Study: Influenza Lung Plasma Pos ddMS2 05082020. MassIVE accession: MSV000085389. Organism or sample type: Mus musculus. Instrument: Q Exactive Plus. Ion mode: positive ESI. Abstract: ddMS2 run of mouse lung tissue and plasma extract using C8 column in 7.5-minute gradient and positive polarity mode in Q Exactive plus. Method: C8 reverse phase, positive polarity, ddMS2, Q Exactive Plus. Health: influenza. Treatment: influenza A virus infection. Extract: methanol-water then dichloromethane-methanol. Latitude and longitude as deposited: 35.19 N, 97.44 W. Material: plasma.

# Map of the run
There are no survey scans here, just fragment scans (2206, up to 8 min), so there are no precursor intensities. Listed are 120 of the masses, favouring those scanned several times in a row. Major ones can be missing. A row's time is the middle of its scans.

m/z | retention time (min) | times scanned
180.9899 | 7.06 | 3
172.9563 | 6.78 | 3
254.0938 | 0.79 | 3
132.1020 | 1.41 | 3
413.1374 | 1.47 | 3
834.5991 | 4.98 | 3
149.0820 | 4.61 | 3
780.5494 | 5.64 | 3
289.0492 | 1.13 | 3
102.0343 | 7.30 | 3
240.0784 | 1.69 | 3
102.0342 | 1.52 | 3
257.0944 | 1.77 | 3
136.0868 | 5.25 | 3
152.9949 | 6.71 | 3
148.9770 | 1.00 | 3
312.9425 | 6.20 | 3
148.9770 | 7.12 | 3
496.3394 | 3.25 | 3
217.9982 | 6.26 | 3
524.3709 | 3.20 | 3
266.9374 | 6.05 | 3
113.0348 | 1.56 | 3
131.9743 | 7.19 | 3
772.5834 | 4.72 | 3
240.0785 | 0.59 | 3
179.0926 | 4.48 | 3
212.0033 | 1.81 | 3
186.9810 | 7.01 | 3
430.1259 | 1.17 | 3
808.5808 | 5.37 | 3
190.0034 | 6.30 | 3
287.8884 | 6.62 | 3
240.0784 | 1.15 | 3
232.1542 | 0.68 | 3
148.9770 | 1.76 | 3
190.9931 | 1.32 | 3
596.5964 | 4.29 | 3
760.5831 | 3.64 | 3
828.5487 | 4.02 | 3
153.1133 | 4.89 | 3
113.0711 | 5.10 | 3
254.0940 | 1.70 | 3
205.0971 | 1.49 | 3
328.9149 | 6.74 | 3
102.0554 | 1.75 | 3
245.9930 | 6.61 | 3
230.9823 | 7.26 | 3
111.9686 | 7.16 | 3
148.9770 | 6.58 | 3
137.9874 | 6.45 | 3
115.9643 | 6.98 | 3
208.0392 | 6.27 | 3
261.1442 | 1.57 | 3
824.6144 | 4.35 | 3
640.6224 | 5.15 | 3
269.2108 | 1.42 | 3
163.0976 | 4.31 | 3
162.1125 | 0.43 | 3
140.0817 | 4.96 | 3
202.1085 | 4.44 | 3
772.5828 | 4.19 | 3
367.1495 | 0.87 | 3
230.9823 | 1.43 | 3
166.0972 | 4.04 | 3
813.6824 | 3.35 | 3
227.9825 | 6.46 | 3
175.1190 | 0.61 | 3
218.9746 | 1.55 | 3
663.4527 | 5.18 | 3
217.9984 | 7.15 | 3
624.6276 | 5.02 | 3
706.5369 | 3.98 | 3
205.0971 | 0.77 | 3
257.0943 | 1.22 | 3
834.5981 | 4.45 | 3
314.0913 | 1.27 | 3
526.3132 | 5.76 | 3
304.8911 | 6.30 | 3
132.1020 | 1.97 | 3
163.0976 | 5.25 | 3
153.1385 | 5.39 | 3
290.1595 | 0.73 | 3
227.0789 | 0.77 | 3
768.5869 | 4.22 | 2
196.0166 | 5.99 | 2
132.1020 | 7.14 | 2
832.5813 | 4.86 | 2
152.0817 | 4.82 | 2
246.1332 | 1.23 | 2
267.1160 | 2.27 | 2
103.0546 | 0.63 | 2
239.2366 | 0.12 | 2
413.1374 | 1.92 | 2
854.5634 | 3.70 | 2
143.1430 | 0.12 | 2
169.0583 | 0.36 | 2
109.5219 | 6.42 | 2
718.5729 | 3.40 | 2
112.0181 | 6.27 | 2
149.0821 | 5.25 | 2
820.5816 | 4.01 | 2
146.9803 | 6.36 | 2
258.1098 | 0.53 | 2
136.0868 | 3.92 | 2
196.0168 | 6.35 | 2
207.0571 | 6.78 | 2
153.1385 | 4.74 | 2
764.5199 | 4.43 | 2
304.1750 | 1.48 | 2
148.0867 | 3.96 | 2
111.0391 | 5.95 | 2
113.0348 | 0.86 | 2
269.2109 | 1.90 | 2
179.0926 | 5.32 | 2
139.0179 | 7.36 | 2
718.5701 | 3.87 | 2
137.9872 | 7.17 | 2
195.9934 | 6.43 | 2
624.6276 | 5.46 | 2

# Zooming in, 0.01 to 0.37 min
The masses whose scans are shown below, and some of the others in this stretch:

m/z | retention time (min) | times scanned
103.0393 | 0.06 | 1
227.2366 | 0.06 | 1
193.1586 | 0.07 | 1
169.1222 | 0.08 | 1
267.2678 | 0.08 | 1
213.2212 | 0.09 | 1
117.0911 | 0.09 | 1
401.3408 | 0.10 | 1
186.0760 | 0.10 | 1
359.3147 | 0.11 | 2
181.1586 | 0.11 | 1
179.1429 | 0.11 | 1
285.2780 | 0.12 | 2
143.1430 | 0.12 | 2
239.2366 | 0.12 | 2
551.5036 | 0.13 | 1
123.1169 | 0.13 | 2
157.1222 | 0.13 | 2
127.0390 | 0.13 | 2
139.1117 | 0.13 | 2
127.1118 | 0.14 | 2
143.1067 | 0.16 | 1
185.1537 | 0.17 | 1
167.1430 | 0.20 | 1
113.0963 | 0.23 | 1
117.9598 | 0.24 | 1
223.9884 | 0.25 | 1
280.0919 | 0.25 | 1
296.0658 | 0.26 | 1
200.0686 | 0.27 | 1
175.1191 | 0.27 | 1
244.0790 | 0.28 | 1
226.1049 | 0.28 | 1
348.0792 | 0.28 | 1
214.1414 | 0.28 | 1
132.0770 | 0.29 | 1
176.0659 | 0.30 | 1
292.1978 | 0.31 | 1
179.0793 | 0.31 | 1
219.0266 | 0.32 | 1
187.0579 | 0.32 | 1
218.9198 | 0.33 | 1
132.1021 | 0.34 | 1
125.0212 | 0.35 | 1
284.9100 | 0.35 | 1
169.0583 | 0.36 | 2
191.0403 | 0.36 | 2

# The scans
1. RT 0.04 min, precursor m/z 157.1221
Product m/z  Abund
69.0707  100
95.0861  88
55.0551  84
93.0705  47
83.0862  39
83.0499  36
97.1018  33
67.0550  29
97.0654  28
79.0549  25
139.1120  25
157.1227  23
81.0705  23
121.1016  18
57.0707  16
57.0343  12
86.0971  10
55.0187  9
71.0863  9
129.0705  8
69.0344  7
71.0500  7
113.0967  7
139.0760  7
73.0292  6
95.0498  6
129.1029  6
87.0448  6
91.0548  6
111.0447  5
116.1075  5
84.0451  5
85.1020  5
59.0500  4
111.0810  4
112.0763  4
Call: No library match. No formula scored well. Losses from the precursor: H2O to 139.1120, 2 H2O to 121.1016, C2H4O2 to 97.1018. Small ions: 95.0861 C7H11+, 83.0862 C6H11+, 83.0499 C5H7O+, 69.0707 C5H9+, 55.0551 C4H7+.

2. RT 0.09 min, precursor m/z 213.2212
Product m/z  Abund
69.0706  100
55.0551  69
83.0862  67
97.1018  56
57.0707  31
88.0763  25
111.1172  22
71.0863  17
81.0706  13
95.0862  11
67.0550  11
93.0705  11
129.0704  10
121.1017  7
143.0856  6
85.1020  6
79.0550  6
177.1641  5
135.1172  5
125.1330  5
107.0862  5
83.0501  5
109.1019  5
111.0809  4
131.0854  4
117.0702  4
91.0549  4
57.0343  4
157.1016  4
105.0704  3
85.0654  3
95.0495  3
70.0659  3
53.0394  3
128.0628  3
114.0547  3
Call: Fragments: 97.1018 C7H13+, 83.0862 C6H11+, 69.0706 C5H9+, 55.0551 C4H7+. Ion C14H29O+, likely [M+H]+ of C14H28O; structure open. Class: Fatty Acyls.

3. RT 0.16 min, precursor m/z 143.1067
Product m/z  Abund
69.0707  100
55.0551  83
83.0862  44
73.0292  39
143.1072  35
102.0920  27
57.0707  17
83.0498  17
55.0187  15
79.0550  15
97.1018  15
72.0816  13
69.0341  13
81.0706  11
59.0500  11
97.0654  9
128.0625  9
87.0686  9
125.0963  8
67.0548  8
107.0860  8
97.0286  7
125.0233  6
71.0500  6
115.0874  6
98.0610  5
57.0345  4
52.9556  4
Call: Peaks explained: 83.0862 C6H11+, 73.0292 C3H5O2+, 69.0707 C5H9+, 55.0551 C4H7+. Ion C8H15O2+, likely [M+H]+ of C8H14O2; structure open. Class: Lactones.
Structure candidates for C8H14O2 [M+H]+, most likely first:
  gamma-Octanolactone, CCCCC1CCC(=O)O1 (0.21)
  CCCC1CCCC(=O)O1 (0.15)
  5-butan-2-yloxolan-2-one, CCC(C)C1CCC(=O)O1 (0.03)
  other (0.61)

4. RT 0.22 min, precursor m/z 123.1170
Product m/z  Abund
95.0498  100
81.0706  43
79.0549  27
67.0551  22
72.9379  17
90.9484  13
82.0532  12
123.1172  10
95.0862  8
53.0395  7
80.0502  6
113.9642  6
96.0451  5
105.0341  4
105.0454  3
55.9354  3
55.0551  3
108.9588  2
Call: Assigned ions: 81.0706 C6H9+, 79.0549 C6H7+. Tentative composition C9H15+.

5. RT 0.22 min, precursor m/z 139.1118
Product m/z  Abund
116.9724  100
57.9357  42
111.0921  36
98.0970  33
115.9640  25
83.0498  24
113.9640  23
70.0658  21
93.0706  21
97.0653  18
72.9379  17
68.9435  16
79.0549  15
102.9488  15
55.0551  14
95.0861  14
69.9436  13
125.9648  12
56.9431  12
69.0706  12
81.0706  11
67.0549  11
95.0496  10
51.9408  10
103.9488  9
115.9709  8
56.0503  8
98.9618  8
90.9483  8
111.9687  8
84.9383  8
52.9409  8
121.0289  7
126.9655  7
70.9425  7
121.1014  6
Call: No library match. No formula scored well. Losses from the precursor: C3H6 to 97.0653, C2H6O to 93.0706, C4H8 to 83.0498. Small ions: 111.0921 C6H11N2+, 98.0970 C6H12N+, 93.0706 C7H9+, 83.0498 C5H7O+, 70.0658 C4H8N+. Possible markers: 70.0658 (proline immonium).

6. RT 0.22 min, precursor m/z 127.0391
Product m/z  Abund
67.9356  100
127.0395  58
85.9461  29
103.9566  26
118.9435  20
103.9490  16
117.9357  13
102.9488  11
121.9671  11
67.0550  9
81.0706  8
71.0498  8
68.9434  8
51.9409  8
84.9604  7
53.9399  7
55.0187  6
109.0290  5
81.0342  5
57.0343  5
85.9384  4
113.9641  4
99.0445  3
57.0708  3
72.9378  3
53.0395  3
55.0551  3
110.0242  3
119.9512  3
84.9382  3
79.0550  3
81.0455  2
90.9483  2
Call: The ion is C6H7O3+. Some main peaks are unassigned, so the spectrum may be mixed.

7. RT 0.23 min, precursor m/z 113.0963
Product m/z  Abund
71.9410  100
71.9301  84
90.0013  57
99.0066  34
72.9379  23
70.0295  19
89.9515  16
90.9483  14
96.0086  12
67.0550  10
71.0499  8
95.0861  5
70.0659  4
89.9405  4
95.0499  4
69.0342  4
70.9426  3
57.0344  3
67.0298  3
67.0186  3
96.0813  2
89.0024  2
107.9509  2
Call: Tentative composition C7H13O+. A better scan would help confirm this. Some main peaks are unassigned, so the spectrum may be mixed.

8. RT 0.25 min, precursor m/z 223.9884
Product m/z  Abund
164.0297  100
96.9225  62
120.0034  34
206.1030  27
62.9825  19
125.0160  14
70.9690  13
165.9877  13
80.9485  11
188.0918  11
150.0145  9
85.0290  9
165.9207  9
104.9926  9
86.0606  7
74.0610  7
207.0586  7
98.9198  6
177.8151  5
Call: Likely inorganic or metal-containing ion. A better scan would help confirm this.

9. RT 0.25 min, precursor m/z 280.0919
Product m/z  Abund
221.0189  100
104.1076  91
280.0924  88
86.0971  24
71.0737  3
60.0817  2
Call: Losses: C3H9N (trimethylamine) to 221.0189. Diagnostic: 104.1076 choline, 60.0817 protonated trimethylamine. Putatively Glycero-3-phosphocholine (C8H20NO6P, [M+Na]+): C[N+](C)(C)CCOP(=O)([O-])OCC(O)CO. (Lipids and lipid-like molecules > Glycerophospholipids)

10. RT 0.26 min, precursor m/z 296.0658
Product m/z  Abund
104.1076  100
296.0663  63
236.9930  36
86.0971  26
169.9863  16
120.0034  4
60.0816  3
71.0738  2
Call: Elutes with scan 9, and together they fit one molecule, C8H20NO6P, as [M+Na]+ there and [M+K]+ here. Peaks explained: 236.9930 C5H11KO6P+, 104.1076 C5H14NO+, 86.0971 C5H12N+. [M+K]+ of C8H20NO6P, probably Glycero-3-phosphocholine, C[N+](C)(C)CCOP(=O)([O-])OCC(O)CO.
Structure candidates for C8H20NO6P [M+K]+, most likely first:
  Glycero-3-phosphocholine, C[N+](C)(C)CCOP(=O)([O-])OCC(O)CO (0.79)
  other (0.21)

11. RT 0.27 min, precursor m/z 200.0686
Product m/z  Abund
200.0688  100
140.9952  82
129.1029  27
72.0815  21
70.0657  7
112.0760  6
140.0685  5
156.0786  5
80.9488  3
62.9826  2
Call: Tentative composition C7H15KNO3+. Another ion of the same compound would help confirm this.

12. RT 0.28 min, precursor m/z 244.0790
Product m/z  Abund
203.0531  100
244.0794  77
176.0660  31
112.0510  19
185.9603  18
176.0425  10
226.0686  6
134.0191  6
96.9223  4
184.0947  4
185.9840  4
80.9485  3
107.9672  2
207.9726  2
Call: Ion C8H15NNaO6+, likely [M+Na]+ of C8H15NO6; structure open. Class: Organooxygen compounds. A better scan would help confirm this.

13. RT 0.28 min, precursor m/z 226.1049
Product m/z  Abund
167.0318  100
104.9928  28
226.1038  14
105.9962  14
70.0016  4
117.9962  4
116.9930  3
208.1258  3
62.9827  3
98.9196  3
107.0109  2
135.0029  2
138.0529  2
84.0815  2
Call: [M+Na]+ of C9H17NO4, probably Acetylcarnitine, CC(=O)OC(CC(=O)O)C[N+](C)(C)C.
Structure candidates for C9H18NO4 [M+Na]+, most likely first:
  Acetylcarnitine, CC(=O)OC(CC(=O)O)C[N+](C)(C)C (0.85)
  other (0.15)

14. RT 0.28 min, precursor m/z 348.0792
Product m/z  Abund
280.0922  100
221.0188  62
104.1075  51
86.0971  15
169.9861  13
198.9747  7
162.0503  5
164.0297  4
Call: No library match. No formula scored well. Small ions: 104.1075 C5H14NO+, 86.0971 C5H12N+. Possible markers: 104.1075 (choline), 86.0971 (leucine or isoleucine immonium).

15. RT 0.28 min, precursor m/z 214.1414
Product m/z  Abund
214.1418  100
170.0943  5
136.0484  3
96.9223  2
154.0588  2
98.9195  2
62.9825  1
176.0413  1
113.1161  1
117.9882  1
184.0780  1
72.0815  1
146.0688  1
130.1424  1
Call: The ion is C9H21NNaO3+. Another ion of the same compound would help confirm this.

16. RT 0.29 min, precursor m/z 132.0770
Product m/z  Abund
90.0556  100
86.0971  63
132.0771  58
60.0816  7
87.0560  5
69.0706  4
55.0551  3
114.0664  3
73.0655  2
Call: Assigned product ions: 90.0556 C3H8NO2+, 87.0560 C3H7N2O+, 60.0816 C3H10N+. [M+H]+ of C4H9N3O2, probably Creatine, CN(CC(=O)O)C(=N)N. Class: Carboxylic acids and derivatives.
Structure candidates for C4H9N3O2 [M+H]+, most likely first:
  Creatine, CN(CC(=O)O)C(=N)N (0.87)
  other (0.13)

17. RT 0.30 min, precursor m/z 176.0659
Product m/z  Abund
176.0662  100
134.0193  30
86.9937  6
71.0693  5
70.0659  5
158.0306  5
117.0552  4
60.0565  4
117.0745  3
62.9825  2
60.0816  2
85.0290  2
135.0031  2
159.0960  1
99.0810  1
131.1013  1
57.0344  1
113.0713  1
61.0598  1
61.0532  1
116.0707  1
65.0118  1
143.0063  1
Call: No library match. No formula scored well. Losses from the precursor: C3H6 to 134.0193.

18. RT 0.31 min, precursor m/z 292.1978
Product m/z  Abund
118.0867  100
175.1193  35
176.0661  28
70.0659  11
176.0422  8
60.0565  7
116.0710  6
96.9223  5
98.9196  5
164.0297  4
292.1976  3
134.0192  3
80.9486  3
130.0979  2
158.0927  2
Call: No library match. No formula scored well. Small ions: 70.0659 C4H8N+.

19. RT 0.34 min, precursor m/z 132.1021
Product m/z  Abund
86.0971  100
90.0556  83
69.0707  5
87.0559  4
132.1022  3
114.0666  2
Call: [M+H]+ of C6H13NO2; a weak lead is Leucine, CC(C)CC(N)C(=O)O or something close to it. Class: Carboxylic acids and derivatives.

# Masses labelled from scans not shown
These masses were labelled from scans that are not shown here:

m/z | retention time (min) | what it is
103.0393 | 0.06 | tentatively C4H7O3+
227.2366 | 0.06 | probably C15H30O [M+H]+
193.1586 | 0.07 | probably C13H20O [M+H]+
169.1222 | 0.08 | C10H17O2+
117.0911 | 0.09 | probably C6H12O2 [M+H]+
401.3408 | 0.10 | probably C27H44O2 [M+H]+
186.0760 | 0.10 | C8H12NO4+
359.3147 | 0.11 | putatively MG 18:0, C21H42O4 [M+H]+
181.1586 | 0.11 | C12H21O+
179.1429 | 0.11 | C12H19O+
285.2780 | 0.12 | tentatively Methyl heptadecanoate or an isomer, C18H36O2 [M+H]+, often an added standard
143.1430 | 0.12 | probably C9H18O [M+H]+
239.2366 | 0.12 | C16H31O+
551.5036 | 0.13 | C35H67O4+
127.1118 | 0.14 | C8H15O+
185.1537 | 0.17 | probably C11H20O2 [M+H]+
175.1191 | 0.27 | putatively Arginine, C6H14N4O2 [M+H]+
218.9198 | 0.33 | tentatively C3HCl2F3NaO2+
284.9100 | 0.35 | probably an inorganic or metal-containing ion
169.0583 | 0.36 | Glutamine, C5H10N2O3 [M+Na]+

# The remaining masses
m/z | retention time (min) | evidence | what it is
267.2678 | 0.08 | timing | probably [M+H-H2O]+ of the molecule that gives 285.2780 (tentatively Methyl heptadecanoate or an isomer), often an added standard
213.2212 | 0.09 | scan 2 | probably C14H28O [M+H]+
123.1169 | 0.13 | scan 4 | tentatively C9H15+
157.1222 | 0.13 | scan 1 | unassigned
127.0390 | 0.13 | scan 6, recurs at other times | probably C6H7O3+ (the spectrum may be mixed) (perhaps background, or a peak's tail)
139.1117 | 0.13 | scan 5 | unassigned
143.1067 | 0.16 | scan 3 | probably C8H14O2 [M+H]+
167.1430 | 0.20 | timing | probably [M+H-H2O]+ of the molecule that gives 185.1537 (C11H20O2)
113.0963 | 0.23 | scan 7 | tentatively C7H13O+ (the spectrum may be mixed)
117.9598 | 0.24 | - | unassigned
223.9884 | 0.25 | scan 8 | probably an inorganic or metal-containing ion
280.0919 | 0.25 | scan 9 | putatively Glycero-3-phosphocholine, C8H20NO6P [M+Na]+
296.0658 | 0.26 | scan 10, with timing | probably [M+K]+ of the molecule that gives 280.0919 (putatively Glycero-3-phosphocholine)
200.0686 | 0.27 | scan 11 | tentatively C7H15KNO3+
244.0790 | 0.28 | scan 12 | probably C8H15NO6 [M+Na]+
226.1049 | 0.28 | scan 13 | likely Acetylcarnitine, C9H17NO4 [M+Na]+
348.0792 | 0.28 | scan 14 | unassigned
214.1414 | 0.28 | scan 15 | probably C9H21NNaO3+
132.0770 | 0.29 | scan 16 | likely Creatine, C4H9N3O2 [M+H]+
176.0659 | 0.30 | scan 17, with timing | probably [M+2Na-H]+ of the molecule that gives 132.1021 (tentatively Leucine or an isomer)
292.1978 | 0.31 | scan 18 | unassigned
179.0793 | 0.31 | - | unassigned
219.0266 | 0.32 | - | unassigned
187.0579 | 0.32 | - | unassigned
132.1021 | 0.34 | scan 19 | tentatively Leucine or an isomer, C6H13NO2 [M+H]+
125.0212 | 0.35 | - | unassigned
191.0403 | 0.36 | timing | probably [M+2Na-H]+ of the molecule that gives 169.0583 (Glutamine)

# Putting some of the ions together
- At 0.12 min, 2 masses probably come from one molecule, tentatively Methyl heptadecanoate or an isomer (C18H36O2), often an added standard: 285.2780 [M+H]+ and 267.2678 [M+H-H2O]+.
- At 0.17 min, 2 masses probably come from one molecule, C11H20O2: 185.1537 [M+H]+ and 167.1430 [M+H-H2O]+.
- At 0.25 min, 2 masses probably come from one molecule, putatively Glycero-3-phosphocholine (C8H20NO6P): 280.0919 [M+Na]+ and 296.0658 [M+K]+.
- At 0.34 min, 2 masses probably come from one molecule, tentatively Leucine or an isomer (C6H13NO2): 132.1021 [M+H]+ and 176.0659 [M+2Na-H]+.
- At 0.36 min, 2 masses probably come from one molecule, Glutamine (C5H10N2O3): 169.0583 [M+Na]+ and 191.0403 [M+2Na-H]+.